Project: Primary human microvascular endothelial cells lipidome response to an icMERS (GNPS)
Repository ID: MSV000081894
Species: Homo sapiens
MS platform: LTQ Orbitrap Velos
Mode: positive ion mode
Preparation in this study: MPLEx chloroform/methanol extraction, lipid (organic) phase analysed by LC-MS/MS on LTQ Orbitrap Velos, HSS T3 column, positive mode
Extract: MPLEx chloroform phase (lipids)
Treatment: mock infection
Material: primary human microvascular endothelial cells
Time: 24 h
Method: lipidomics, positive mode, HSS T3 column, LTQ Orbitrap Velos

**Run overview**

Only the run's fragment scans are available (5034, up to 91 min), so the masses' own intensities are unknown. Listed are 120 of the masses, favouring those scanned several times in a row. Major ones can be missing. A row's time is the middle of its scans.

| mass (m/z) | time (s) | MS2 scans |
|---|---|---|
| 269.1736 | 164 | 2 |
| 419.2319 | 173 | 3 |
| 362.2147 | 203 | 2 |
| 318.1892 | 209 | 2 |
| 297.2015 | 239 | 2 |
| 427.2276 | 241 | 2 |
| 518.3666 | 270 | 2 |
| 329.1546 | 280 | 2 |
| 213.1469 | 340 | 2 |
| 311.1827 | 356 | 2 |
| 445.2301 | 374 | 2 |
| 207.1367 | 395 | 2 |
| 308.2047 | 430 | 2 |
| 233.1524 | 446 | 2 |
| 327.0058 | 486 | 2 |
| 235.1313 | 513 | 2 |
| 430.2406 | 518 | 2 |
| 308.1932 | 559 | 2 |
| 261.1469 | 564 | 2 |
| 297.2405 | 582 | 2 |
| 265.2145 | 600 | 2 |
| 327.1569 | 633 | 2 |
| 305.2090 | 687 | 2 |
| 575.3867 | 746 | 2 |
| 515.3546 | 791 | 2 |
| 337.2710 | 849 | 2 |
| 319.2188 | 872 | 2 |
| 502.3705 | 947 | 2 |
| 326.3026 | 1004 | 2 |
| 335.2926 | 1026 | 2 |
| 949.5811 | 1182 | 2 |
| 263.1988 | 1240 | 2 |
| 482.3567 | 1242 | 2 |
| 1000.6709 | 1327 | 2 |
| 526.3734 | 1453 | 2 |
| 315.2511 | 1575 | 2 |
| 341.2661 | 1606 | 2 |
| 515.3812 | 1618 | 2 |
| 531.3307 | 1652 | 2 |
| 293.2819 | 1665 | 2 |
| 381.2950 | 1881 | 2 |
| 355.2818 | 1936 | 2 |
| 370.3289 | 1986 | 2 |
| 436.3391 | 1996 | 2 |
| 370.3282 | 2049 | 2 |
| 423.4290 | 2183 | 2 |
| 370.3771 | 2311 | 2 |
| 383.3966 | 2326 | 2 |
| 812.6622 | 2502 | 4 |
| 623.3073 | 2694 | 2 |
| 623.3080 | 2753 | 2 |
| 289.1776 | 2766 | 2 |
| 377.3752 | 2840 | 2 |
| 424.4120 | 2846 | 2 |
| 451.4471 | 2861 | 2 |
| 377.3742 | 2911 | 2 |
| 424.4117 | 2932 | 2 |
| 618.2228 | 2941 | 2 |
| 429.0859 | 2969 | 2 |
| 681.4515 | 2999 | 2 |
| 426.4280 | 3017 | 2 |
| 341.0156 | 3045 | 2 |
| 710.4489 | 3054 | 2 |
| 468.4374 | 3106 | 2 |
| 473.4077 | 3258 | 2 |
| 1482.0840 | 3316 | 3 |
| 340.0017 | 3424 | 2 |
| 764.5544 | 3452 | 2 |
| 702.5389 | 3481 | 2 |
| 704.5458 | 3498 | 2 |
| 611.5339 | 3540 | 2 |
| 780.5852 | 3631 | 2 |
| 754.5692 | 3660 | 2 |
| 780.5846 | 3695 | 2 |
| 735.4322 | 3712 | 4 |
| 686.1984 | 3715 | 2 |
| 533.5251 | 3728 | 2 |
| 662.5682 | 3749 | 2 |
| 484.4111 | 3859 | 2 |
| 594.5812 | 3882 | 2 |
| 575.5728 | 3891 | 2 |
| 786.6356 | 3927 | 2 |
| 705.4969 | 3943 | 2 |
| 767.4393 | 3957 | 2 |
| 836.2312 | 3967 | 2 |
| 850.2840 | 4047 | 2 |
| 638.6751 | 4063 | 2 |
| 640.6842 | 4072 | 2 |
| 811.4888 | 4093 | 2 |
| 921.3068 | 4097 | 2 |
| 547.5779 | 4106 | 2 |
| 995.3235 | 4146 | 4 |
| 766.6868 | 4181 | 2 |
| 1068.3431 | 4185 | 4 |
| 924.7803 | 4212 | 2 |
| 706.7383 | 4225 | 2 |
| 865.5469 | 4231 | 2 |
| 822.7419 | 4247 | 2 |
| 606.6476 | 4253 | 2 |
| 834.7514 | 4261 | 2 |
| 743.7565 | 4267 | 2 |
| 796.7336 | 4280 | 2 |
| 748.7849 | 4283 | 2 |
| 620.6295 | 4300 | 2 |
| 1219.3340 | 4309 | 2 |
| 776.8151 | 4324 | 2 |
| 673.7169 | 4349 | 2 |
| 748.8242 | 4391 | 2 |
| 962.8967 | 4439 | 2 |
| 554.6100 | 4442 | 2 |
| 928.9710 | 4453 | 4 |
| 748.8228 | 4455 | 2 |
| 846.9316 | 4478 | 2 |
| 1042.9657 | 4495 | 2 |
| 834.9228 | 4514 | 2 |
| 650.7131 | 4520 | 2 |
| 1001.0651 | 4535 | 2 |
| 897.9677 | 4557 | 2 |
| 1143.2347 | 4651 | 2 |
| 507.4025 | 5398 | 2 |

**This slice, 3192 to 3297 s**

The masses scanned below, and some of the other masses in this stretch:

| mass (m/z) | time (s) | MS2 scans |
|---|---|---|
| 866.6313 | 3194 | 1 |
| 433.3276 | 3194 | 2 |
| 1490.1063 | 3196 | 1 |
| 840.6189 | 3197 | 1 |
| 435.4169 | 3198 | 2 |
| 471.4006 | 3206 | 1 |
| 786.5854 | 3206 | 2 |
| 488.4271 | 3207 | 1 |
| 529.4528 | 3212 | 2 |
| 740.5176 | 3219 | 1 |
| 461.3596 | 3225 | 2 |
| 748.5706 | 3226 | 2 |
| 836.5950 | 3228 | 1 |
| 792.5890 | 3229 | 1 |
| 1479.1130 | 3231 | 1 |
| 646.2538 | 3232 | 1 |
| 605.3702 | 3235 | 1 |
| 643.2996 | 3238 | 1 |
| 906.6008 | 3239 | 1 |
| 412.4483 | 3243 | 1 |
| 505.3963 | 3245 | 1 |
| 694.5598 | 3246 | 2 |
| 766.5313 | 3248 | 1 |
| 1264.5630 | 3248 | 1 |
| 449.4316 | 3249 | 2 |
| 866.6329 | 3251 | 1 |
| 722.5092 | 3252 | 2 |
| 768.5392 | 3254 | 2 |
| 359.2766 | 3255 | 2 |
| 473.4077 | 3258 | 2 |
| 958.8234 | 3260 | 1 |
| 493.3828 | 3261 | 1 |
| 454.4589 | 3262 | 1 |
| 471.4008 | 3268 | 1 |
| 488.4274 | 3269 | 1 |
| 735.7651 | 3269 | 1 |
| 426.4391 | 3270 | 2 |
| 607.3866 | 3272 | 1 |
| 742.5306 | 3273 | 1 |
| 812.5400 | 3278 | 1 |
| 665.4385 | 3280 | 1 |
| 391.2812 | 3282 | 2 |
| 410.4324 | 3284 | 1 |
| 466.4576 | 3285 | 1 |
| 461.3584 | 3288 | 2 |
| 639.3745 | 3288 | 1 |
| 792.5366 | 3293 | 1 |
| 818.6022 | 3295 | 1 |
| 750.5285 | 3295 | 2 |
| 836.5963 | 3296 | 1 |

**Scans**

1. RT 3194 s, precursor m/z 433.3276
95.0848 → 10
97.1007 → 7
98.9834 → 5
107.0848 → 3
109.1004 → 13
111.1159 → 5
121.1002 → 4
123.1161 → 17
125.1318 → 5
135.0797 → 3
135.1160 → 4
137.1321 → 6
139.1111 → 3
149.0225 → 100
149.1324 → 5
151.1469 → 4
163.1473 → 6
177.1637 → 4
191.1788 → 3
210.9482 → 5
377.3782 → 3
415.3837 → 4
Ion C27H45O4+, likely [M+H]+ of C27H44O4; structure open. Class: Benzene and substituted derivatives.
Assigned peaks: 95.0848 = C7H11+; 97.1007 = C7H13+; 109.1004 = C8H13+; 111.1159 = C8H15+; 121.1002 = C9H13+; 123.1161 = C9H15+; 125.1318 = C9H17+; 137.1321 = C10H17+; 149.0225 = C8H5O3+; 149.1324 = C11H17+; 163.1473 = C12H19+

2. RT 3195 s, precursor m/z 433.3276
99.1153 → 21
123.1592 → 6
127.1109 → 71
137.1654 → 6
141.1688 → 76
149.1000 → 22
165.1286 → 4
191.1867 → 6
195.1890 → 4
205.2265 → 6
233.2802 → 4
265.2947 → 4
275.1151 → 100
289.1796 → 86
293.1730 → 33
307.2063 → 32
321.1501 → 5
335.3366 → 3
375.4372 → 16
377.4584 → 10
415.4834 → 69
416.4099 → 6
Ion formula probably C27H45O4+. Some main peaks are unassigned, so the spectrum may be mixed.

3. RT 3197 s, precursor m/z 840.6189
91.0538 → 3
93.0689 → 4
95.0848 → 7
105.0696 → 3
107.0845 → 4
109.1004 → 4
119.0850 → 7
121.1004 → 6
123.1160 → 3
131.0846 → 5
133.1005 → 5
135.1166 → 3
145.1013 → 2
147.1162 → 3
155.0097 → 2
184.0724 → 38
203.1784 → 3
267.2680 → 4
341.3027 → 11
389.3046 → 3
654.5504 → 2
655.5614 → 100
Fragments with one fitting formula: 121.1004 C9H13+, 119.0850 C9H11+, 95.0848 C7H11+. No formula scored well. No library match.

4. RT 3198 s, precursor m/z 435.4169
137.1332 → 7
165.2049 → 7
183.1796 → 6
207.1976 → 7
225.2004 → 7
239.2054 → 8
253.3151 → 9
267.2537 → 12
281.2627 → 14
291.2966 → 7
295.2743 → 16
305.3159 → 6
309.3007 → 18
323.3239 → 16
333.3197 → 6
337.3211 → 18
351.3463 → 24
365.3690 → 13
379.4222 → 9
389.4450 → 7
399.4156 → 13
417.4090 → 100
Ion formula C29H55O2+; adduct and structure open. This scan alone may not settle the call. Some main peaks are unassigned, so the spectrum may be mixed.

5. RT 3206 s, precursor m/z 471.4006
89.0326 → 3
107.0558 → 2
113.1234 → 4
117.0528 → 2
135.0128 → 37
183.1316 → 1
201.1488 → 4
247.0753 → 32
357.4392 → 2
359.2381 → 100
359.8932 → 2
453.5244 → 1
Ion formula C28H55O5+; adduct and structure open. This scan alone may not settle the call. Some main peaks are unassigned, so the spectrum may be mixed.

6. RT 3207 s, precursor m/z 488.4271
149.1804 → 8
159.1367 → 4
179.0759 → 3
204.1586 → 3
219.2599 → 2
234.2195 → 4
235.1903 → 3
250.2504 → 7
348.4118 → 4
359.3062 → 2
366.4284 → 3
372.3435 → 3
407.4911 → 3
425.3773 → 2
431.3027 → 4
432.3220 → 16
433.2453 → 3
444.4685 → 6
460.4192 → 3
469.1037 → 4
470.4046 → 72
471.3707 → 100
Ion formula probably C28H58NO5+. This scan alone may not settle the call. Some main peaks are unassigned, so the spectrum may be mixed.

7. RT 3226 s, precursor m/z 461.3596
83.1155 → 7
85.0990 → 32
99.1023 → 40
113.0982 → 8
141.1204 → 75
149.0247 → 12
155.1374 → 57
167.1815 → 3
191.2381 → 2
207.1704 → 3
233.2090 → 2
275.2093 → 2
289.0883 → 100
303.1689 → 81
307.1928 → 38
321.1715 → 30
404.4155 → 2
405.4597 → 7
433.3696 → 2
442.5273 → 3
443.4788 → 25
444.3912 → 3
Ion formula C29H49O4+; adduct and structure open. This scan alone may not settle the call. Some main peaks are unassigned, so the spectrum may be mixed.

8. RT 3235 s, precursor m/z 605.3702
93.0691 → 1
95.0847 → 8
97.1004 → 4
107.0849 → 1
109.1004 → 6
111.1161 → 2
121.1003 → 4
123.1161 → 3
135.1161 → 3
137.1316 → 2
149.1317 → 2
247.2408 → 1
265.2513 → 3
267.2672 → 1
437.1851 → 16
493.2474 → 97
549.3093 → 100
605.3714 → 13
Mass differences fit C4H8 to 549.3093. Formula candidates: C27H57O14+, score 0.59; C38H54O4P+, score 0.30. The first would be C27H56O14 as [M+H]+. Under C27H57O14+: assigned product ions: 549.3093 C23H49O14+, 493.2474 C19H41O14+, 437.1851 C15H33O14+, 109.1004 C8H13+, 97.1004 C7H13+, 95.0847 C7H11+. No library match.

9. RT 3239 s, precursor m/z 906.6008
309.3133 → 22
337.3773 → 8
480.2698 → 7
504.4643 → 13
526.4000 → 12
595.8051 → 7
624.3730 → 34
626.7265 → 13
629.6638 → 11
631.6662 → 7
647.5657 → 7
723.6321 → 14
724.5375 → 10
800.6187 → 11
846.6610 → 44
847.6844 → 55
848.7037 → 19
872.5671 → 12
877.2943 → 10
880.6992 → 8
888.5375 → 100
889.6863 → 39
Ion formula probably C47H89NO13P+. This scan alone may not settle the call. Some main peaks are unassigned, so the spectrum may be mixed.

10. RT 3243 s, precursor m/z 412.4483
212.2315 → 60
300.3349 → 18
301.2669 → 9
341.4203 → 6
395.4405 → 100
Ion formula probably C27H58NO+.

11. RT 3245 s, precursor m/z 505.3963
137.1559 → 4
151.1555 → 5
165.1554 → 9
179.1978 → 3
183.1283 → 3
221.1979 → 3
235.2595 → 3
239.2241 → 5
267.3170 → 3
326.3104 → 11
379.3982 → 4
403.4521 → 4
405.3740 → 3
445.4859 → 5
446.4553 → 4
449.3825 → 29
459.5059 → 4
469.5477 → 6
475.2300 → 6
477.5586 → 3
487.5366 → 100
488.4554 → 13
Ion formula probably C30H53N2O4+. This scan alone may not settle the call.

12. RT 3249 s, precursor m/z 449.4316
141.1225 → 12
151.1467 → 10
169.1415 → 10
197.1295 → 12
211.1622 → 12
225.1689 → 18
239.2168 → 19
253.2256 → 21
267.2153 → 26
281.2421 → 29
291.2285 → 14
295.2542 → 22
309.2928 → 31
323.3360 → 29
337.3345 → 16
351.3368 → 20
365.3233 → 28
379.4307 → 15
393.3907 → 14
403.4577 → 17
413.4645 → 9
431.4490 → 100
Fragments with one fitting formula: 151.1467 C11H19+. No formula scored well. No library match.

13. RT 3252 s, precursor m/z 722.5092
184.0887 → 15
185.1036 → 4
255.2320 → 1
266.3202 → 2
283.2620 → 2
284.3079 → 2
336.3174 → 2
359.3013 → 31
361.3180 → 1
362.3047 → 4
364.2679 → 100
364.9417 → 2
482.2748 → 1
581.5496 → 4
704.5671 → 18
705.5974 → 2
Ion formula probably C41H73NO7P+. This scan alone may not settle the call.

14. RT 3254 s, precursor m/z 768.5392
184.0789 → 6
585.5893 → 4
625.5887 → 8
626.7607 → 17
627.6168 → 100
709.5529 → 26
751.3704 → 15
Ion formula probably C43H77NO8P+. The selected precursor is its M+2 isotope peak.

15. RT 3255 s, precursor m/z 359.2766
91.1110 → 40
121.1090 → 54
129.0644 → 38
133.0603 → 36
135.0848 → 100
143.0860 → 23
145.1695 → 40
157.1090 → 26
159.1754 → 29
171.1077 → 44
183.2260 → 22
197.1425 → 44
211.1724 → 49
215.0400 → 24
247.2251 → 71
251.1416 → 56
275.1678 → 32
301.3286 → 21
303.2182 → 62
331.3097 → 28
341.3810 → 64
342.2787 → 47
Fragments with one fitting formula: 145.1695 C8H21N2+, 129.0644 C5H9N2O2+. No formula scored well. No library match.

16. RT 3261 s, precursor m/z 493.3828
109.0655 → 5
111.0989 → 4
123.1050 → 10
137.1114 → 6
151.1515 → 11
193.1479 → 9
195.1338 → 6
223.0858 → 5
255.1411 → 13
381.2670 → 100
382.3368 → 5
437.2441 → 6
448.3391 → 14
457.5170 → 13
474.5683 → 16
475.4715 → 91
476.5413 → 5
Ion formula C28H54NaO5+; adduct and structure open. This scan alone may not settle the call.

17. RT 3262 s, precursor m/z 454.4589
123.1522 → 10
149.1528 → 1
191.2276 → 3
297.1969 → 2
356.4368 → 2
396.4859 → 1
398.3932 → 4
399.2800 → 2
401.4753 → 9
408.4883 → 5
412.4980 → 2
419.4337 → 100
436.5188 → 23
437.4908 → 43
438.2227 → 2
Ion formula probably C29H60NO2+. This scan alone may not settle the call. Some main peaks are unassigned, so the spectrum may be mixed.

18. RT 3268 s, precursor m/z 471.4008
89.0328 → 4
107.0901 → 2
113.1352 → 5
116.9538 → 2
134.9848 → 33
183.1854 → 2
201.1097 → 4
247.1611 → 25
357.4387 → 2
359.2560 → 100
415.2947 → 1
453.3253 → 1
Ion formula probably C28H55O5+. This ion alone may not settle the call. Some main peaks are unassigned, so the spectrum may be mixed.

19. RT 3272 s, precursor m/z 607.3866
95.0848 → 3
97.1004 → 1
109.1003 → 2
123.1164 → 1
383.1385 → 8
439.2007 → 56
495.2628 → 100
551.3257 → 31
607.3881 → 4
Ion C38H56O4P+, likely [M+H]+ of C38H55O4P; structure open. Class: Organic phosphoric acids and derivatives.
Structure candidates for C38H55O4P [M+H]+, most likely first: CC(C)(C)c1ccc(OP(=O)(Oc2ccc(C(C)(C)C)cc2C(C)(C)C)Oc2ccc(C(C)(C)C)cc2C(C)(C)C)cc1 (in silico), p=0.16; (2-tert-butylphenyl) bis(2,4-ditert-butylphenyl) phosphate, CC(C)(C)c1ccc(OP(=O)(Oc2ccccc2C(C)(C)C)Oc2ccc(C(C)(C)C)cc2C(C)(C)C)c(C(C)(C)C)c1, p=0.04; other, p=0.80
Assigned peaks: 383.1385 = C22H24O4P+; 439.2007 = C26H32O4P+; 495.2628 = C30H40O4P+; 551.3257 = C34H48O4P+ (loss of C4H8); 607.3881 = precursor

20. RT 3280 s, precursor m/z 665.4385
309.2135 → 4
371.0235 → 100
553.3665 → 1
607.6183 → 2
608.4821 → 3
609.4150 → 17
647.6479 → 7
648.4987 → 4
Ion formula probably C39H58FN4O4+. This scan alone may not settle the call. Some main peaks are unassigned, so the spectrum may be mixed.

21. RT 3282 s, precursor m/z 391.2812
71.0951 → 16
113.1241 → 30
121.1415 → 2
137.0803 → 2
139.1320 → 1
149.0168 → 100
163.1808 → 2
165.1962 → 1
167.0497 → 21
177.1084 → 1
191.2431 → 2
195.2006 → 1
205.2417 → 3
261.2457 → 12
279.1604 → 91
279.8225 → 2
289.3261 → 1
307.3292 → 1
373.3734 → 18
Ion formula probably C24H39O4+.

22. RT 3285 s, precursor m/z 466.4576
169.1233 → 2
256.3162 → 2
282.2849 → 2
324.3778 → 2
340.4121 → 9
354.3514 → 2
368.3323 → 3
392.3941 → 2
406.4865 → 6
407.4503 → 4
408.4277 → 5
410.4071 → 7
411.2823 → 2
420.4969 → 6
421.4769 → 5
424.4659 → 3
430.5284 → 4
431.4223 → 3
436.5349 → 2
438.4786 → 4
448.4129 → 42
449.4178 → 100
Ion formula probably C30H60NO2+. This scan alone may not settle the call. Some main peaks are unassigned, so the spectrum may be mixed.

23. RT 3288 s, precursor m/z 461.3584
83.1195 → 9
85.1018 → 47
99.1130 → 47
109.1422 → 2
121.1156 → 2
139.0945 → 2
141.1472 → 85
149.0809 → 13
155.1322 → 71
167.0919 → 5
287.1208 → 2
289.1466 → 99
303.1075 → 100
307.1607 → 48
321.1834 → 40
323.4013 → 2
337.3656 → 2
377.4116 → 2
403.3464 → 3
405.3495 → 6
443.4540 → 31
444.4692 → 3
Ion formula C29H49O4+; adduct and structure open. This scan alone may not settle the call. Some main peaks are unassigned, so the spectrum may be mixed.

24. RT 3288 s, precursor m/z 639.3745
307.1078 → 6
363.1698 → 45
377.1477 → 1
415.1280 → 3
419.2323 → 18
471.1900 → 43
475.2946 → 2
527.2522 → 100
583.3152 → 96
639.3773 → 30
Formula candidates: C38H56O6P+, score 0.15. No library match.

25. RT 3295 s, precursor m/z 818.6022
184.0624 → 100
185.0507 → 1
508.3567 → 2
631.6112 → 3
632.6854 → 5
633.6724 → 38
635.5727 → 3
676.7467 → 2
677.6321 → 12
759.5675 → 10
Ion formula probably C48H85NO7P+. This scan alone may not settle the call. Some main peaks are unassigned, so the spectrum may be mixed.

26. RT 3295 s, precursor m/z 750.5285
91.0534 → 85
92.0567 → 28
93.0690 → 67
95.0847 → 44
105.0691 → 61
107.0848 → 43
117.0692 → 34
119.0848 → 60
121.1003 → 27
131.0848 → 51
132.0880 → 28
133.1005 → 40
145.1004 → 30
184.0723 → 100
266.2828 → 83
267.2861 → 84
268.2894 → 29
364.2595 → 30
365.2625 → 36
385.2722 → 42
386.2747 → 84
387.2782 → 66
Fragments with one fitting formula: 145.1004 C11H13+, 133.1005 C10H13+, 131.0848 C10H11+, 121.1003 C9H13+, 119.0848 C9H11+, 117.0692 C9H9+, 107.0848 C8H11+, 105.0691 C8H9+, 95.0847 C7H11+, 93.0690 C7H9+, 91.0534 C7H7+. Possible markers: 91.0534 (benzyl or tropylium). No formula scored well. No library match.

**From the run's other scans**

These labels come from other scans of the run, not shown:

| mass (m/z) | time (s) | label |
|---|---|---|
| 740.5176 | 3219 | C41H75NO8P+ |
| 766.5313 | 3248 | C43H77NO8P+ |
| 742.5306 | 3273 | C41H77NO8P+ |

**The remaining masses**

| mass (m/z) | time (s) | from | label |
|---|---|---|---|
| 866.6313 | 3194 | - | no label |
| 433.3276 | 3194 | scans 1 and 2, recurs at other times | probably C27H44O4 [M+H]+ (perhaps background, or a peak's tail) |
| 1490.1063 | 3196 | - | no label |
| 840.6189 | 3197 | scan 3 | no label |
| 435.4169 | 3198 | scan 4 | probably C29H55O2+ (the spectrum may be mixed) |
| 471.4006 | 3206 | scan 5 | probably C28H55O5+ (the spectrum may be mixed) |
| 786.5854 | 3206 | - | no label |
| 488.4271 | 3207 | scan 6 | tentatively C28H58NO5+ (the spectrum may be mixed) |
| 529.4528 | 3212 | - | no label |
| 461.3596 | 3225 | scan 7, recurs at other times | probably C29H49O4+ (the spectrum may be mixed) (perhaps background, or a peak's tail) |
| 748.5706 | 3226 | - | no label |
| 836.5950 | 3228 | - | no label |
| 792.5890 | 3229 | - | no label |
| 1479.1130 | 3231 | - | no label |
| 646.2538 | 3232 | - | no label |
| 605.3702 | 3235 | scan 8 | no label |
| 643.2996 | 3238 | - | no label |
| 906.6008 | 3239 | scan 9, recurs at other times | tentatively C47H89NO13P+ (the spectrum may be mixed) (perhaps background, or a peak's tail) |
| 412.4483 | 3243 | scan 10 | tentatively C27H58NO+ |
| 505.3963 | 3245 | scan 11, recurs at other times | tentatively C30H53N2O4+ (perhaps background, or a peak's tail) |
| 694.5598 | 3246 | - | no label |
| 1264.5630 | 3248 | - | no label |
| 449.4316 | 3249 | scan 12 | no label |
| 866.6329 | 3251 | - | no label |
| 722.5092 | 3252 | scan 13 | tentatively C41H73NO7P+ |
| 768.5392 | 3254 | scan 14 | perhaps an isotope peak of C43H77NO8P+ |
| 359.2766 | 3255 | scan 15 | no label |
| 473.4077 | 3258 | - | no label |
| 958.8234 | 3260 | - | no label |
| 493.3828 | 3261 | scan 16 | probably C28H54NaO5+ |
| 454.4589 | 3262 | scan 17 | tentatively C29H60NO2+ (the spectrum may be mixed) |
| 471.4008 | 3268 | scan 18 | tentatively C28H55O5+ (the spectrum may be mixed) |
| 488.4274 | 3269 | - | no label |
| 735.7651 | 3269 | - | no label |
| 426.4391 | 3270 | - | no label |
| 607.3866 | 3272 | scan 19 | probably C38H55O4P [M+H]+ |
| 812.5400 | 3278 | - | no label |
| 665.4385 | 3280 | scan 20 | tentatively C39H58FN4O4+ (the spectrum may be mixed) |
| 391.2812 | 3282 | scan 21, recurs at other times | tentatively C24H39O4+ (perhaps background, or a peak's tail) |
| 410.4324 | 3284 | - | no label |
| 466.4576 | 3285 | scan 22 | tentatively C30H60NO2+ (the spectrum may be mixed) |
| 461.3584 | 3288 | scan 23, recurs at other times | probably C29H49O4+ (the spectrum may be mixed) (perhaps background, or a peak's tail) |
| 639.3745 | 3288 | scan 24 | no label |
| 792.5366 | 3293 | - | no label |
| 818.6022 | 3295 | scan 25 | tentatively C48H85NO7P+ (the spectrum may be mixed) |
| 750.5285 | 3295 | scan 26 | no label |
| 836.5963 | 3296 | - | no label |